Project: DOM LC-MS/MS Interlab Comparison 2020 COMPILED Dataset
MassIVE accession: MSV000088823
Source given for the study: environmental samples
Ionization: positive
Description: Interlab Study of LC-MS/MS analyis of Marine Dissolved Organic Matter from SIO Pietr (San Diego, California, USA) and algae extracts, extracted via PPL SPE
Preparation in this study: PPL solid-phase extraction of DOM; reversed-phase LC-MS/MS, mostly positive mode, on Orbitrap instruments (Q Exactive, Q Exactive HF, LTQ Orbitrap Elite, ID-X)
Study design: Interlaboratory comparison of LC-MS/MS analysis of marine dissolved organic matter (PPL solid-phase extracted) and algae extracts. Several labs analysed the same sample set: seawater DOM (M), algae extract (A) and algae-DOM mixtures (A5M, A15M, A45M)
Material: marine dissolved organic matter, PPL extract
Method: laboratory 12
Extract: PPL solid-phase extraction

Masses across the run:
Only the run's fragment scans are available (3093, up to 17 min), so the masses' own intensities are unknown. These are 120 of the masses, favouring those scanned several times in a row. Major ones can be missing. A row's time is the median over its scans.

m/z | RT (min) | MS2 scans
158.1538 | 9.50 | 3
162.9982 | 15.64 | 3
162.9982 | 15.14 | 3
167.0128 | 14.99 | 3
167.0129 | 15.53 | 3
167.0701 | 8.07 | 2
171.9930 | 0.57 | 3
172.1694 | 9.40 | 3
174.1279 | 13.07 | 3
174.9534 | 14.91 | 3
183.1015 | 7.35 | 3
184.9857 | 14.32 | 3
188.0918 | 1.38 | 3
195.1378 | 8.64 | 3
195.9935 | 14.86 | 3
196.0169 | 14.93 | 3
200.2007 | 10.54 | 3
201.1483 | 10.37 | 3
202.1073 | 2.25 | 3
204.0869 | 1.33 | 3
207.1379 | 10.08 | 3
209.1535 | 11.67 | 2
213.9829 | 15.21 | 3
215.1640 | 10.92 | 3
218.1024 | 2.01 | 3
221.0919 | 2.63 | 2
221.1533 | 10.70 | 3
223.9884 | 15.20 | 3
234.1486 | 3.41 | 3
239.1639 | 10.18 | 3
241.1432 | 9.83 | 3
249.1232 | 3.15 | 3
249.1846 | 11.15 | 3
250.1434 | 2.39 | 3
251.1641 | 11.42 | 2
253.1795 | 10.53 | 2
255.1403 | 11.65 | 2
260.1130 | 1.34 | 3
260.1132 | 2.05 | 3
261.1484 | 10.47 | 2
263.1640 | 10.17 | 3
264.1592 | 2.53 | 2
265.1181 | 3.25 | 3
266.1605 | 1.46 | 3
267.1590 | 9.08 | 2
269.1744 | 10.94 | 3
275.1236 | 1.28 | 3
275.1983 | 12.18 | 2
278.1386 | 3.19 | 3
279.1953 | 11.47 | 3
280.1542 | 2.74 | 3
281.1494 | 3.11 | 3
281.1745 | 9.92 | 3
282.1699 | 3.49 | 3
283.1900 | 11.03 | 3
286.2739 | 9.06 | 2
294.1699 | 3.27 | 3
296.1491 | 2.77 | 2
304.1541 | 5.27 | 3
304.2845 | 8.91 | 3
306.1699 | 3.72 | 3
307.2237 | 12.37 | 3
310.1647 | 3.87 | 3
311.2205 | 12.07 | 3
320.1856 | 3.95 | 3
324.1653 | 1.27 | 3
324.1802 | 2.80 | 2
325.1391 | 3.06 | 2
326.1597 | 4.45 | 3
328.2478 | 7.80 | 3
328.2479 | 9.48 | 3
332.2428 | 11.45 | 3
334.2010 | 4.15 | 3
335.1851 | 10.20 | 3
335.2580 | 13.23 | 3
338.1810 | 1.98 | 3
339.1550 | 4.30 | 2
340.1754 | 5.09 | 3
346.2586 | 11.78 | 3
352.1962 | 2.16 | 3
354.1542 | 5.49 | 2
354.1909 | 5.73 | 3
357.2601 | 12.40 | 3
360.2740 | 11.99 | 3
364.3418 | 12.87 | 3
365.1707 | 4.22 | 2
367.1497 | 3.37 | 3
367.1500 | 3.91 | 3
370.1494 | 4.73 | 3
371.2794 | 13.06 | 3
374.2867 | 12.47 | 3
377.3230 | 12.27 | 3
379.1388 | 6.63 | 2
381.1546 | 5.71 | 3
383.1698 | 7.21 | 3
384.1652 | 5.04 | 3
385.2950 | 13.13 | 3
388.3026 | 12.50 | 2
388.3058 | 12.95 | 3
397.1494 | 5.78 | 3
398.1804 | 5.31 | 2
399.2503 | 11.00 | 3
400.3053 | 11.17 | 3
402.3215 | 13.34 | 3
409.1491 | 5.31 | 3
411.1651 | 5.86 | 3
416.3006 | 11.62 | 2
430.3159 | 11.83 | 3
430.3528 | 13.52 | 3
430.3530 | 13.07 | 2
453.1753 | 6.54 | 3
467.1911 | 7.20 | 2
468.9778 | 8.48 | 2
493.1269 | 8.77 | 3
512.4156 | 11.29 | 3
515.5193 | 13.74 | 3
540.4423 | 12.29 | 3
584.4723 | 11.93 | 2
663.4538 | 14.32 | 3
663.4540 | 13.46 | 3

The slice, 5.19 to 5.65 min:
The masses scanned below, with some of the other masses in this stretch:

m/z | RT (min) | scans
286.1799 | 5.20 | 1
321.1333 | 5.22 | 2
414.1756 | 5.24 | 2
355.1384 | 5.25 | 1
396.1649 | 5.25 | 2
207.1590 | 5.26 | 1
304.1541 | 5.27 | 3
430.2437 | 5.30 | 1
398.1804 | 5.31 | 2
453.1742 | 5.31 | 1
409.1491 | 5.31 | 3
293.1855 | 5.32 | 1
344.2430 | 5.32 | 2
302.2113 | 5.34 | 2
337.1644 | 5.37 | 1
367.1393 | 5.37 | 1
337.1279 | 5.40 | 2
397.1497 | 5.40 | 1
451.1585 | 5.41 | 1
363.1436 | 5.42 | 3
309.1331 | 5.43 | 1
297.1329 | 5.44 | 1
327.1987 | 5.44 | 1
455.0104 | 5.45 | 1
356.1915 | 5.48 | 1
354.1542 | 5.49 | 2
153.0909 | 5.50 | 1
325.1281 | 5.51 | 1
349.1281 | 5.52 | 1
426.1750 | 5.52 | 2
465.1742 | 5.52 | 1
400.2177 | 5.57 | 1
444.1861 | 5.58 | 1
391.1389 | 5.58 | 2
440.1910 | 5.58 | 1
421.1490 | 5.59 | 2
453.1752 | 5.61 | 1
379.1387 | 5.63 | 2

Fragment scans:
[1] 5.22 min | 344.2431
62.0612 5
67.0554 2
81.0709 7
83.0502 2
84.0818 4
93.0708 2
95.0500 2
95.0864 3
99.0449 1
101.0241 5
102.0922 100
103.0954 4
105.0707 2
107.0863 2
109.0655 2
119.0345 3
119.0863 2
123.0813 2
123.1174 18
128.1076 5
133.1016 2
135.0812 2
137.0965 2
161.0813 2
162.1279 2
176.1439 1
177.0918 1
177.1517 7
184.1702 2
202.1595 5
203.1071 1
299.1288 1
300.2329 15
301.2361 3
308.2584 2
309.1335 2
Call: C18H34NO5+; most likely C18H33NO5 as [M+H]+. No structure assigned. Confidence 0.82.
Peak formulas, by exact mass: 62.0612 C2H8NO+; 81.0709 C6H9+; 101.0241 C4H5O3+; 102.0922 C5H12NO+; 123.1174 C9H15+; 128.1076 C7H14NO+

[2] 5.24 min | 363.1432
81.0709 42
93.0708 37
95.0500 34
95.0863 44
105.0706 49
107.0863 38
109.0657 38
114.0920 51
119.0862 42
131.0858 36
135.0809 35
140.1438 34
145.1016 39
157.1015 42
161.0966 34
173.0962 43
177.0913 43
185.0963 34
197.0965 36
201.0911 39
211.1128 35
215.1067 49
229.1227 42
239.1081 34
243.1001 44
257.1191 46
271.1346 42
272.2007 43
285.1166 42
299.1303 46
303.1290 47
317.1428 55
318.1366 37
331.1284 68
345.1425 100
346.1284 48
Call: Ion formula probably C19H23O7+. Confidence 0.80.
Peak formulas, by exact mass: 81.0709 C6H9+; 93.0708 C7H9+; 95.0500 C6H7O+; 95.0863 C7H11+; 105.0706 C8H9+; 107.0863 C8H11+; 109.0657 C7H9O+; 119.0862 C9H11+; 131.0858 C10H11+; 157.1015 C12H13+; 161.0966 C11H13O+; 173.0962 C12H13O+; 177.0913 C11H13O2+; 185.0963 C13H13O+; 197.0965 C14H13O+; 201.0911 C13H13O2+; 211.1128 C15H15O+; 215.1067 C14H15O2+; 229.1227 C15H17O2+; 239.1081 C16H15O2+; 257.1191 C16H17O3+; 271.1346 C17H19O3+; 299.1303 C18H19O4+

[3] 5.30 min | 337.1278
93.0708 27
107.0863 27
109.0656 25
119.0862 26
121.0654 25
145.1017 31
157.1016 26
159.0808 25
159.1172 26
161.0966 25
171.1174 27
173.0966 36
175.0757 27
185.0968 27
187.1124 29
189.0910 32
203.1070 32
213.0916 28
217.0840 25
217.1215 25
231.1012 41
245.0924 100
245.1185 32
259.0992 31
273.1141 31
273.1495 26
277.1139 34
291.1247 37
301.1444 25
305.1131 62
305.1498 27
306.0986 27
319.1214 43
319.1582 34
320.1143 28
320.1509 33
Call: C17H21O7+; most likely C17H20O7 as [M+H]+. No structure assigned. Confidence 0.84.
Peak formulas, by exact mass: 93.0708 C7H9+; 107.0863 C8H11+; 109.0656 C7H9O+; 119.0862 C9H11+; 121.0654 C8H9O+; 157.1016 C12H13+; 159.0808 C11H11O+; 159.1172 C12H15+; 161.0966 C11H13O+; 171.1174 C13H15+; 173.0966 C12H13O+; 175.0757 C11H11O2+; 185.0968 C13H13O+; 187.1124 C13H15O+; 189.0910 C12H13O2+; 203.1070 C13H15O2+; 213.0916 C14H13O2+; 245.1185 C15H17O3+; 273.1141 C16H17O4+; 291.1247 C16H19O5+

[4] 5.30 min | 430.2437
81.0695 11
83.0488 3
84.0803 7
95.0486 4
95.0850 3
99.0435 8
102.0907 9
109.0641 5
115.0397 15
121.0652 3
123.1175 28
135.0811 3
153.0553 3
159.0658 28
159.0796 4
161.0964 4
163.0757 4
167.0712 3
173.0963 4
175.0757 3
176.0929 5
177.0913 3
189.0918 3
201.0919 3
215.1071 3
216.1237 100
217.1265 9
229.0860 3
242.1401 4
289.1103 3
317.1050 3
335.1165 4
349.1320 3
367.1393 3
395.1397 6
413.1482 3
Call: Likely COC(=O)CCC(=O)OCCN1C(C)(C)CC(OC(=O)CCC(=O)OC)CC1(C)C (C21H35NO8, [M+H]+). Confidence 0.75.
Peak formulas, by exact mass: 81.0695 C6H9+; 84.0803 C5H10N+ tetrahydropyridinium (piperidine type); 115.0397 C5H7O3+ (*C(=O)CCC(=O)OC); 123.1175 C9H15+; 159.0658 C7H11O4+ (*CCOC(=O)CCC(=O)OC); 176.0929 C7H14NO4+; 216.1237 C10H18NO4+; 242.1401 C12H20NO4+
Candidates for C21H35NO8 [M+H]+, with the chance of each: COC(=O)CCC(=O)OCCN1C(C)(C)CC(OC(=O)CCC(=O)OC)CC1(C)C (75%); other (25%)

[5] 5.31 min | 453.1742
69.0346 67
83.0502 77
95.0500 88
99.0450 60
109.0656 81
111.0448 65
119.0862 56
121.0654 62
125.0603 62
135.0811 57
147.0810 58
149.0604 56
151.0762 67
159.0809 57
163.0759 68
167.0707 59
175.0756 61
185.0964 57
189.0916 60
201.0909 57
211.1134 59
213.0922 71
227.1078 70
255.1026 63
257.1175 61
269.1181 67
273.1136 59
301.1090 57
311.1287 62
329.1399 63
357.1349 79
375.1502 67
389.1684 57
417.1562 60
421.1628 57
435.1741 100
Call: C22H29O10+; most likely C22H28O10 as [M+H]+. No structure assigned. Confidence 0.93.
Peak formulas, by exact mass: 69.0346 C4H5O+; 83.0502 C5H7O+; 95.0500 C6H7O+; 99.0450 C5H7O2+; 109.0656 C7H9O+; 111.0448 C6H7O2+; 119.0862 C9H11+; 121.0654 C8H9O+; 125.0603 C7H9O2+; 147.0810 C10H11O+; 149.0604 C9H9O2+; 151.0762 C9H11O2+; 159.0809 C11H11O+; 163.0759 C10H11O2+; 167.0707 C9H11O3+; 175.0756 C11H11O2+; 185.0964 C13H13O+; 189.0916 C12H13O2+; 211.1134 C15H15O+; 213.0922 C14H13O2+; 227.1078 C15H15O2+; 255.1026 C16H15O3+; 257.1175 C16H17O3+; 269.1181 C17H17O3+; 273.1136 C16H17O4+; 301.1090 C17H17O5+; 311.1287 C19H19O4+; 329.1399 C19H21O5+; 357.1349 C20H21O6+; 417.1562 C22H25O8+

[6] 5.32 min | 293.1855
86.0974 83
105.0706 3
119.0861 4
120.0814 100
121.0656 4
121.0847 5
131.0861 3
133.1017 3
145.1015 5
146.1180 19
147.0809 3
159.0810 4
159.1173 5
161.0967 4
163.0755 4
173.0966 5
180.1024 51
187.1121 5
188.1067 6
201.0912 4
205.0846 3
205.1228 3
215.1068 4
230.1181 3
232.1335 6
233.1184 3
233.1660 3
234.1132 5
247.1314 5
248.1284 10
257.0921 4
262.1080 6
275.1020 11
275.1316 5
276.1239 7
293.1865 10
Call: [M+H]+ of C16H24N2O3; a weak lead is COC(=O)C(Cc1ccccc1)NC(=O)C(N)CC(C)C or something close to it. Confidence 0.52. Class: Carboxylic acids and derivatives.
Peak formulas, by exact mass: 86.0974 C5H12N+; 120.0814 C8H10N+; 146.1180 C7H16NO2+; 159.0810 C11H11O+; 159.1173 C12H15+; 163.0755 C10H11O2+; 173.0966 C12H13O+; 180.1024 C10H14NO2+; 187.1121 C13H15O+; 232.1335 C14H18NO2+; 234.1132 C13H16NO3+; 248.1284 C14H18NO3+; 293.1865 C16H25N2O3+ (precursor)
Candidates for C16H24N2O3 [M+H]+, with the chance of each: COC(=O)C(Cc1ccccc1)NC(=O)C(N)CC(C)C (39%); other (61%)

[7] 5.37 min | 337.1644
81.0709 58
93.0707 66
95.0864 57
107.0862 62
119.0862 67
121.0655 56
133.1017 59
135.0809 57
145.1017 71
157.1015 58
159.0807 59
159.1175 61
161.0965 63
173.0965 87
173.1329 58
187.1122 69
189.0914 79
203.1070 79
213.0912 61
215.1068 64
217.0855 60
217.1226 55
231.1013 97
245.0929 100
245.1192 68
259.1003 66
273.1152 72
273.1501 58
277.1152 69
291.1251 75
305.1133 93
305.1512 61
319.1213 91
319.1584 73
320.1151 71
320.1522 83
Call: C18H25O6+; most likely C18H24O6 as [M+H]+. No structure assigned. Confidence 0.92.
Peak formulas, by exact mass: 81.0709 C6H9+; 93.0707 C7H9+; 95.0864 C7H11+; 107.0862 C8H11+; 119.0862 C9H11+; 121.0655 C8H9O+; 157.1015 C12H13+; 159.0807 C11H11O+; 159.1175 C12H15+; 161.0965 C11H13O+; 173.0965 C12H13O+; 173.1329 C13H17+; 187.1122 C13H15O+; 189.0914 C12H13O2+; 203.1070 C13H15O2+; 215.1068 C14H15O2+; 217.1226 C14H17O2+; 245.1192 C15H17O3+; 273.1501 C17H21O3+; 291.1251 C16H19O5+

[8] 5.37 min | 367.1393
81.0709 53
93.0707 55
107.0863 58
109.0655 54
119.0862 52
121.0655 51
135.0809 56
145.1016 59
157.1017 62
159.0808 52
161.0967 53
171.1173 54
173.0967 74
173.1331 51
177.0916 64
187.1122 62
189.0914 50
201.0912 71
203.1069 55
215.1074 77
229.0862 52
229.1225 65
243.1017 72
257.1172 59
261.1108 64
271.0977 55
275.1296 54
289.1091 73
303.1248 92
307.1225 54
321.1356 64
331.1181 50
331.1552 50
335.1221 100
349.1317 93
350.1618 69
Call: Ion formula probably C18H23O8+. Confidence 0.77.
Peak formulas, by exact mass: 81.0709 C6H9+; 93.0707 C7H9+; 107.0863 C8H11+; 109.0655 C7H9O+; 119.0862 C9H11+; 121.0655 C8H9O+; 157.1017 C12H13+; 159.0808 C11H11O+; 161.0967 C11H13O+; 171.1173 C13H15+; 173.0967 C12H13O+; 173.1331 C13H17+; 177.0916 C11H13O2+; 187.1122 C13H15O+; 189.0914 C12H13O2+; 201.0912 C13H13O2+; 203.1069 C13H15O2+; 215.1074 C14H15O2+; 229.0862 C14H13O3+; 229.1225 C15H17O2+; 271.0977 C16H15O4+; 275.1296 C16H19O4+; 289.1091 C16H17O5+; 303.1248 C17H19O5+; 321.1356 C17H21O6+; 331.1181 C18H19O6+

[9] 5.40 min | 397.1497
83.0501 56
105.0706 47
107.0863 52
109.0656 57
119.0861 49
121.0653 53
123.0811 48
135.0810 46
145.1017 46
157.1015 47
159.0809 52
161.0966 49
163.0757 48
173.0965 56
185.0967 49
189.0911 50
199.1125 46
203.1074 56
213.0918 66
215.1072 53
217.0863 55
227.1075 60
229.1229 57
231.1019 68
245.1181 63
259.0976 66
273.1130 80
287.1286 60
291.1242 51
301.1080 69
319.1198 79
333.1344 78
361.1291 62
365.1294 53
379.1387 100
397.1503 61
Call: C19H25O9+; most likely C19H24O9 as [M+H]+. No structure assigned. Confidence 0.97.
Peak formulas, by exact mass: 83.0501 C5H7O+; 105.0706 C8H9+; 107.0863 C8H11+; 109.0656 C7H9O+; 119.0861 C9H11+; 121.0653 C8H9O+; 157.1015 C12H13+; 159.0809 C11H11O+; 161.0966 C11H13O+; 163.0757 C10H11O2+; 173.0965 C12H13O+; 185.0967 C13H13O+; 189.0911 C12H13O2+; 199.1125 C14H15O+; 203.1074 C13H15O2+; 213.0918 C14H13O2+; 215.1072 C14H15O2+; 217.0863 C13H13O3+; 227.1075 C15H15O2+; 229.1229 C15H17O2+; 231.1019 C14H15O3+; 245.1181 C15H17O3+; 259.0976 C15H15O4+; 273.1130 C16H17O4+; 287.1286 C17H19O4+; 291.1242 C16H19O5+; 301.1080 C17H17O5+; 319.1198 C17H19O6+; 333.1344 C18H21O6+; 361.1291 C19H21O7+; 397.1503 C19H25O9+ (precursor)

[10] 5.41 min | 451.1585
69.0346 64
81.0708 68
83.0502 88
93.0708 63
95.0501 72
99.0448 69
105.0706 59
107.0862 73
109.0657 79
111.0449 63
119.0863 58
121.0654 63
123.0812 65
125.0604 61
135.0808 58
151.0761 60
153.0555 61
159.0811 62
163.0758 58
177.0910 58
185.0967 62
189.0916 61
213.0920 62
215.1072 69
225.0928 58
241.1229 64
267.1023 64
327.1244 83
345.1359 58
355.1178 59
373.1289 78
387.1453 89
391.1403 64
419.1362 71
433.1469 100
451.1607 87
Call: Ion formula probably C22H27O10+. Another ion of the same compound would help confirm this. Confidence 0.82.
Peak formulas, by exact mass: 69.0346 C4H5O+; 81.0708 C6H9+; 83.0502 C5H7O+; 93.0708 C7H9+; 95.0501 C6H7O+; 99.0448 C5H7O2+; 105.0706 C8H9+; 107.0862 C8H11+; 109.0657 C7H9O+; 111.0449 C6H7O2+; 119.0863 C9H11+; 121.0654 C8H9O+; 125.0604 C7H9O2+; 151.0761 C9H11O2+; 153.0555 C8H9O3+; 159.0811 C11H11O+; 163.0758 C10H11O2+; 177.0910 C11H13O2+; 185.0967 C13H13O+; 189.0916 C12H13O2+; 213.0920 C14H13O2+; 215.1072 C14H15O2+; 225.0928 C15H13O2+; 241.1229 C16H17O2+; 267.1023 C17H15O3+; 327.1244 C19H19O5+; 345.1359 C19H21O6+; 373.1289 C20H21O7+; 387.1453 C21H23O7+; 391.1403 C20H23O8+; 419.1362 C21H23O9+; 451.1607 C22H27O10+ (precursor)

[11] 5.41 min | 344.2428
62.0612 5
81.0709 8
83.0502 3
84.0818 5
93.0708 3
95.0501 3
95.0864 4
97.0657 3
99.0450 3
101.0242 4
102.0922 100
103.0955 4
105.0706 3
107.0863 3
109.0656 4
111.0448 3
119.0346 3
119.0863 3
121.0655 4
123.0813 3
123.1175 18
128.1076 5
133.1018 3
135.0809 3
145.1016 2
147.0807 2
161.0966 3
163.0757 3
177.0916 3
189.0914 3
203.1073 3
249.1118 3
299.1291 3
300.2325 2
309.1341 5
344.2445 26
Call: C18H34NO5+; most likely C18H33NO5 as [M+H]+. No structure assigned. Confidence 0.81.
Peak formulas, by exact mass: 62.0612 C2H8NO+; 81.0709 C6H9+; 84.0818 C5H10N+; 95.0864 C7H11+; 101.0242 C4H5O3+; 102.0922 C5H12NO+; 123.1175 C9H15+; 128.1076 C7H14NO+; 344.2445 C18H34NO5+ (precursor)

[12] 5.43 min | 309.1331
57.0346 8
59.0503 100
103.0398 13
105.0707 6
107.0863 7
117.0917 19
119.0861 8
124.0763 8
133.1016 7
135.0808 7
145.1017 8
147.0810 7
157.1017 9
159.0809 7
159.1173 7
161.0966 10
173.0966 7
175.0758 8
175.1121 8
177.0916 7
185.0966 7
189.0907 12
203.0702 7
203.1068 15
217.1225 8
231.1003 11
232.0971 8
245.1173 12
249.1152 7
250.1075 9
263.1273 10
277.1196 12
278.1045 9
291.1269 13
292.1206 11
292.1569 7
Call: C16H21O6+; most likely C16H20O6 as [M+H]+. No structure assigned. This scan alone may not settle the call. Confidence 0.85.
Peak formulas, by exact mass: 57.0346 C3H5O+; 59.0503 C3H7O+; 103.0398 C4H7O3+; 105.0707 C8H9+; 107.0863 C8H11+; 117.0917 C6H13O2+; 119.0861 C9H11+; 147.0810 C10H11O+; 157.1017 C12H13+; 159.0809 C11H11O+; 159.1173 C12H15+; 161.0966 C11H13O+; 173.0966 C12H13O+; 175.0758 C11H11O2+; 175.1121 C12H15O+; 177.0916 C11H13O2+; 185.0966 C13H13O+; 203.1068 C13H15O2+; 217.1225 C14H17O2+

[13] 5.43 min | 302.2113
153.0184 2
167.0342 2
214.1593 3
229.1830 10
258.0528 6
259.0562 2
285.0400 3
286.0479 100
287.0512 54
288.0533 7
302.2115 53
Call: The ion is C19H28NO2+. This scan alone may not settle the call.

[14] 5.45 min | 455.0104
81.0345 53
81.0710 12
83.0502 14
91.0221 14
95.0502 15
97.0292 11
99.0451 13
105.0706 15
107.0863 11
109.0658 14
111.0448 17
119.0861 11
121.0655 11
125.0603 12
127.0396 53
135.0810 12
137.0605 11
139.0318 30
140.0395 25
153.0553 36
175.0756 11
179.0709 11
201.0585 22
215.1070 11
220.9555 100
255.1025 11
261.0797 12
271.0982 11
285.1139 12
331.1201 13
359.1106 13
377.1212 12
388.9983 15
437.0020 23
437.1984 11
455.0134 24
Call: Neutral losses: H2O to 437.0020. Fragments with one fitting formula: 153.0553 C8H9O3+, 127.0396 C6H7O3+, 125.0603 C7H9O2+, 121.0655 C8H9O+, 119.0861 C9H11+, 111.0448 C6H7O2+, 109.0658 C7H9O+, 107.0863 C8H11+, 105.0706 C8H9+, 99.0451 C5H7O2+, 97.0292 C5H5O2+, 95.0502 C6H7O+, 83.0502 C5H7O+, 81.0345 C5H5O+.

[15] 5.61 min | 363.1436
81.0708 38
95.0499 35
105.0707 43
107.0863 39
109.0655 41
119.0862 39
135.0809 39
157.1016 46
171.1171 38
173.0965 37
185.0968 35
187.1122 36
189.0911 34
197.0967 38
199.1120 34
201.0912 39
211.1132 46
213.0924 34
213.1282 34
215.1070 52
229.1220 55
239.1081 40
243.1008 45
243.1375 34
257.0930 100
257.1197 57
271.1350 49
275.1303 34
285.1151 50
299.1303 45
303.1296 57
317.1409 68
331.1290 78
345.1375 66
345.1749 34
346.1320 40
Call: C19H23O7+; most likely C19H22O7 as [M+H]+. No structure assigned. Confidence 0.92.
Peak formulas, by exact mass: 81.0708 C6H9+; 95.0499 C6H7O+; 105.0707 C8H9+; 107.0863 C8H11+; 109.0655 C7H9O+; 119.0862 C9H11+; 157.1016 C12H13+; 171.1171 C13H15+; 173.0965 C12H13O+; 185.0968 C13H13O+; 187.1122 C13H15O+; 189.0911 C12H13O2+; 197.0967 C14H13O+; 199.1120 C14H15O+; 201.0912 C13H13O2+; 211.1132 C15H15O+; 213.0924 C14H13O2+; 213.1282 C15H17O+; 215.1070 C14H15O2+; 239.1081 C16H15O2+; 271.1350 C17H19O3+; 299.1303 C18H19O4+; 317.1409 C18H21O5+

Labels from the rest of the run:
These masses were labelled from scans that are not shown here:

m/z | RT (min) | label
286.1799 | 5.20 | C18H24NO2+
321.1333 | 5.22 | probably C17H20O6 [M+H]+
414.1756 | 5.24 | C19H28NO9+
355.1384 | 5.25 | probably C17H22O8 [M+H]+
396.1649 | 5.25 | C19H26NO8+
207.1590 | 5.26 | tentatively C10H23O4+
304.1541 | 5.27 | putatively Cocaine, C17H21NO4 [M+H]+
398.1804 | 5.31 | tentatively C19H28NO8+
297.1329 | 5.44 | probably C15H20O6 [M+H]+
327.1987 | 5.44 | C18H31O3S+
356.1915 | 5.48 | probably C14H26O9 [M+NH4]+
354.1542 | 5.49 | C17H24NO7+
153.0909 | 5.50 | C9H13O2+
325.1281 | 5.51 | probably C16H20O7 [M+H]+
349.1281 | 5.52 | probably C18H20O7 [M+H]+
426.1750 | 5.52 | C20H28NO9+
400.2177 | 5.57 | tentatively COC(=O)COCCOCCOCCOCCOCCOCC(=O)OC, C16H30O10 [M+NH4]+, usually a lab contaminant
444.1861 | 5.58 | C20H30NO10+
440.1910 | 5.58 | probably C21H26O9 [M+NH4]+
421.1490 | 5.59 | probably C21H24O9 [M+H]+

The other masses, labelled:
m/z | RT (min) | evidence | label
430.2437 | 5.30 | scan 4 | likely COC(=O)CCC(=O)OCCN1C(C)(C)CC(OC(=O)CCC(=O)OC)CC1(C)C, C21H35NO8 [M+H]+, usually a lab contaminant
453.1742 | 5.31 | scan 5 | probably C22H28O10 [M+H]+
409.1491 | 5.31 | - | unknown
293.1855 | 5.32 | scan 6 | tentatively COC(=O)C(Cc1ccccc1)NC(=O)C(N)CC(C)C or an isomer, C16H24N2O3 [M+H]+
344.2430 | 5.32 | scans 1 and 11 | probably C18H33NO5 [M+H]+
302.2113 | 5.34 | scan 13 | probably C19H28NO2+
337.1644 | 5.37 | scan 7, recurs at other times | probably C18H24O6 [M+H]+ (perhaps background, or a peak's tail)
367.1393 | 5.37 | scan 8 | tentatively C18H23O8+
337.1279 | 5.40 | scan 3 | probably C17H20O7 [M+H]+
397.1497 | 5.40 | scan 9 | probably C19H24O9 [M+H]+
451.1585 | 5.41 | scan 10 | tentatively C22H27O10+
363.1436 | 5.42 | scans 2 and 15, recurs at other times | probably C19H22O7 [M+H]+ (perhaps background, or a peak's tail)
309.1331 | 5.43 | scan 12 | probably C16H20O6 [M+H]+
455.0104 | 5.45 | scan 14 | unknown
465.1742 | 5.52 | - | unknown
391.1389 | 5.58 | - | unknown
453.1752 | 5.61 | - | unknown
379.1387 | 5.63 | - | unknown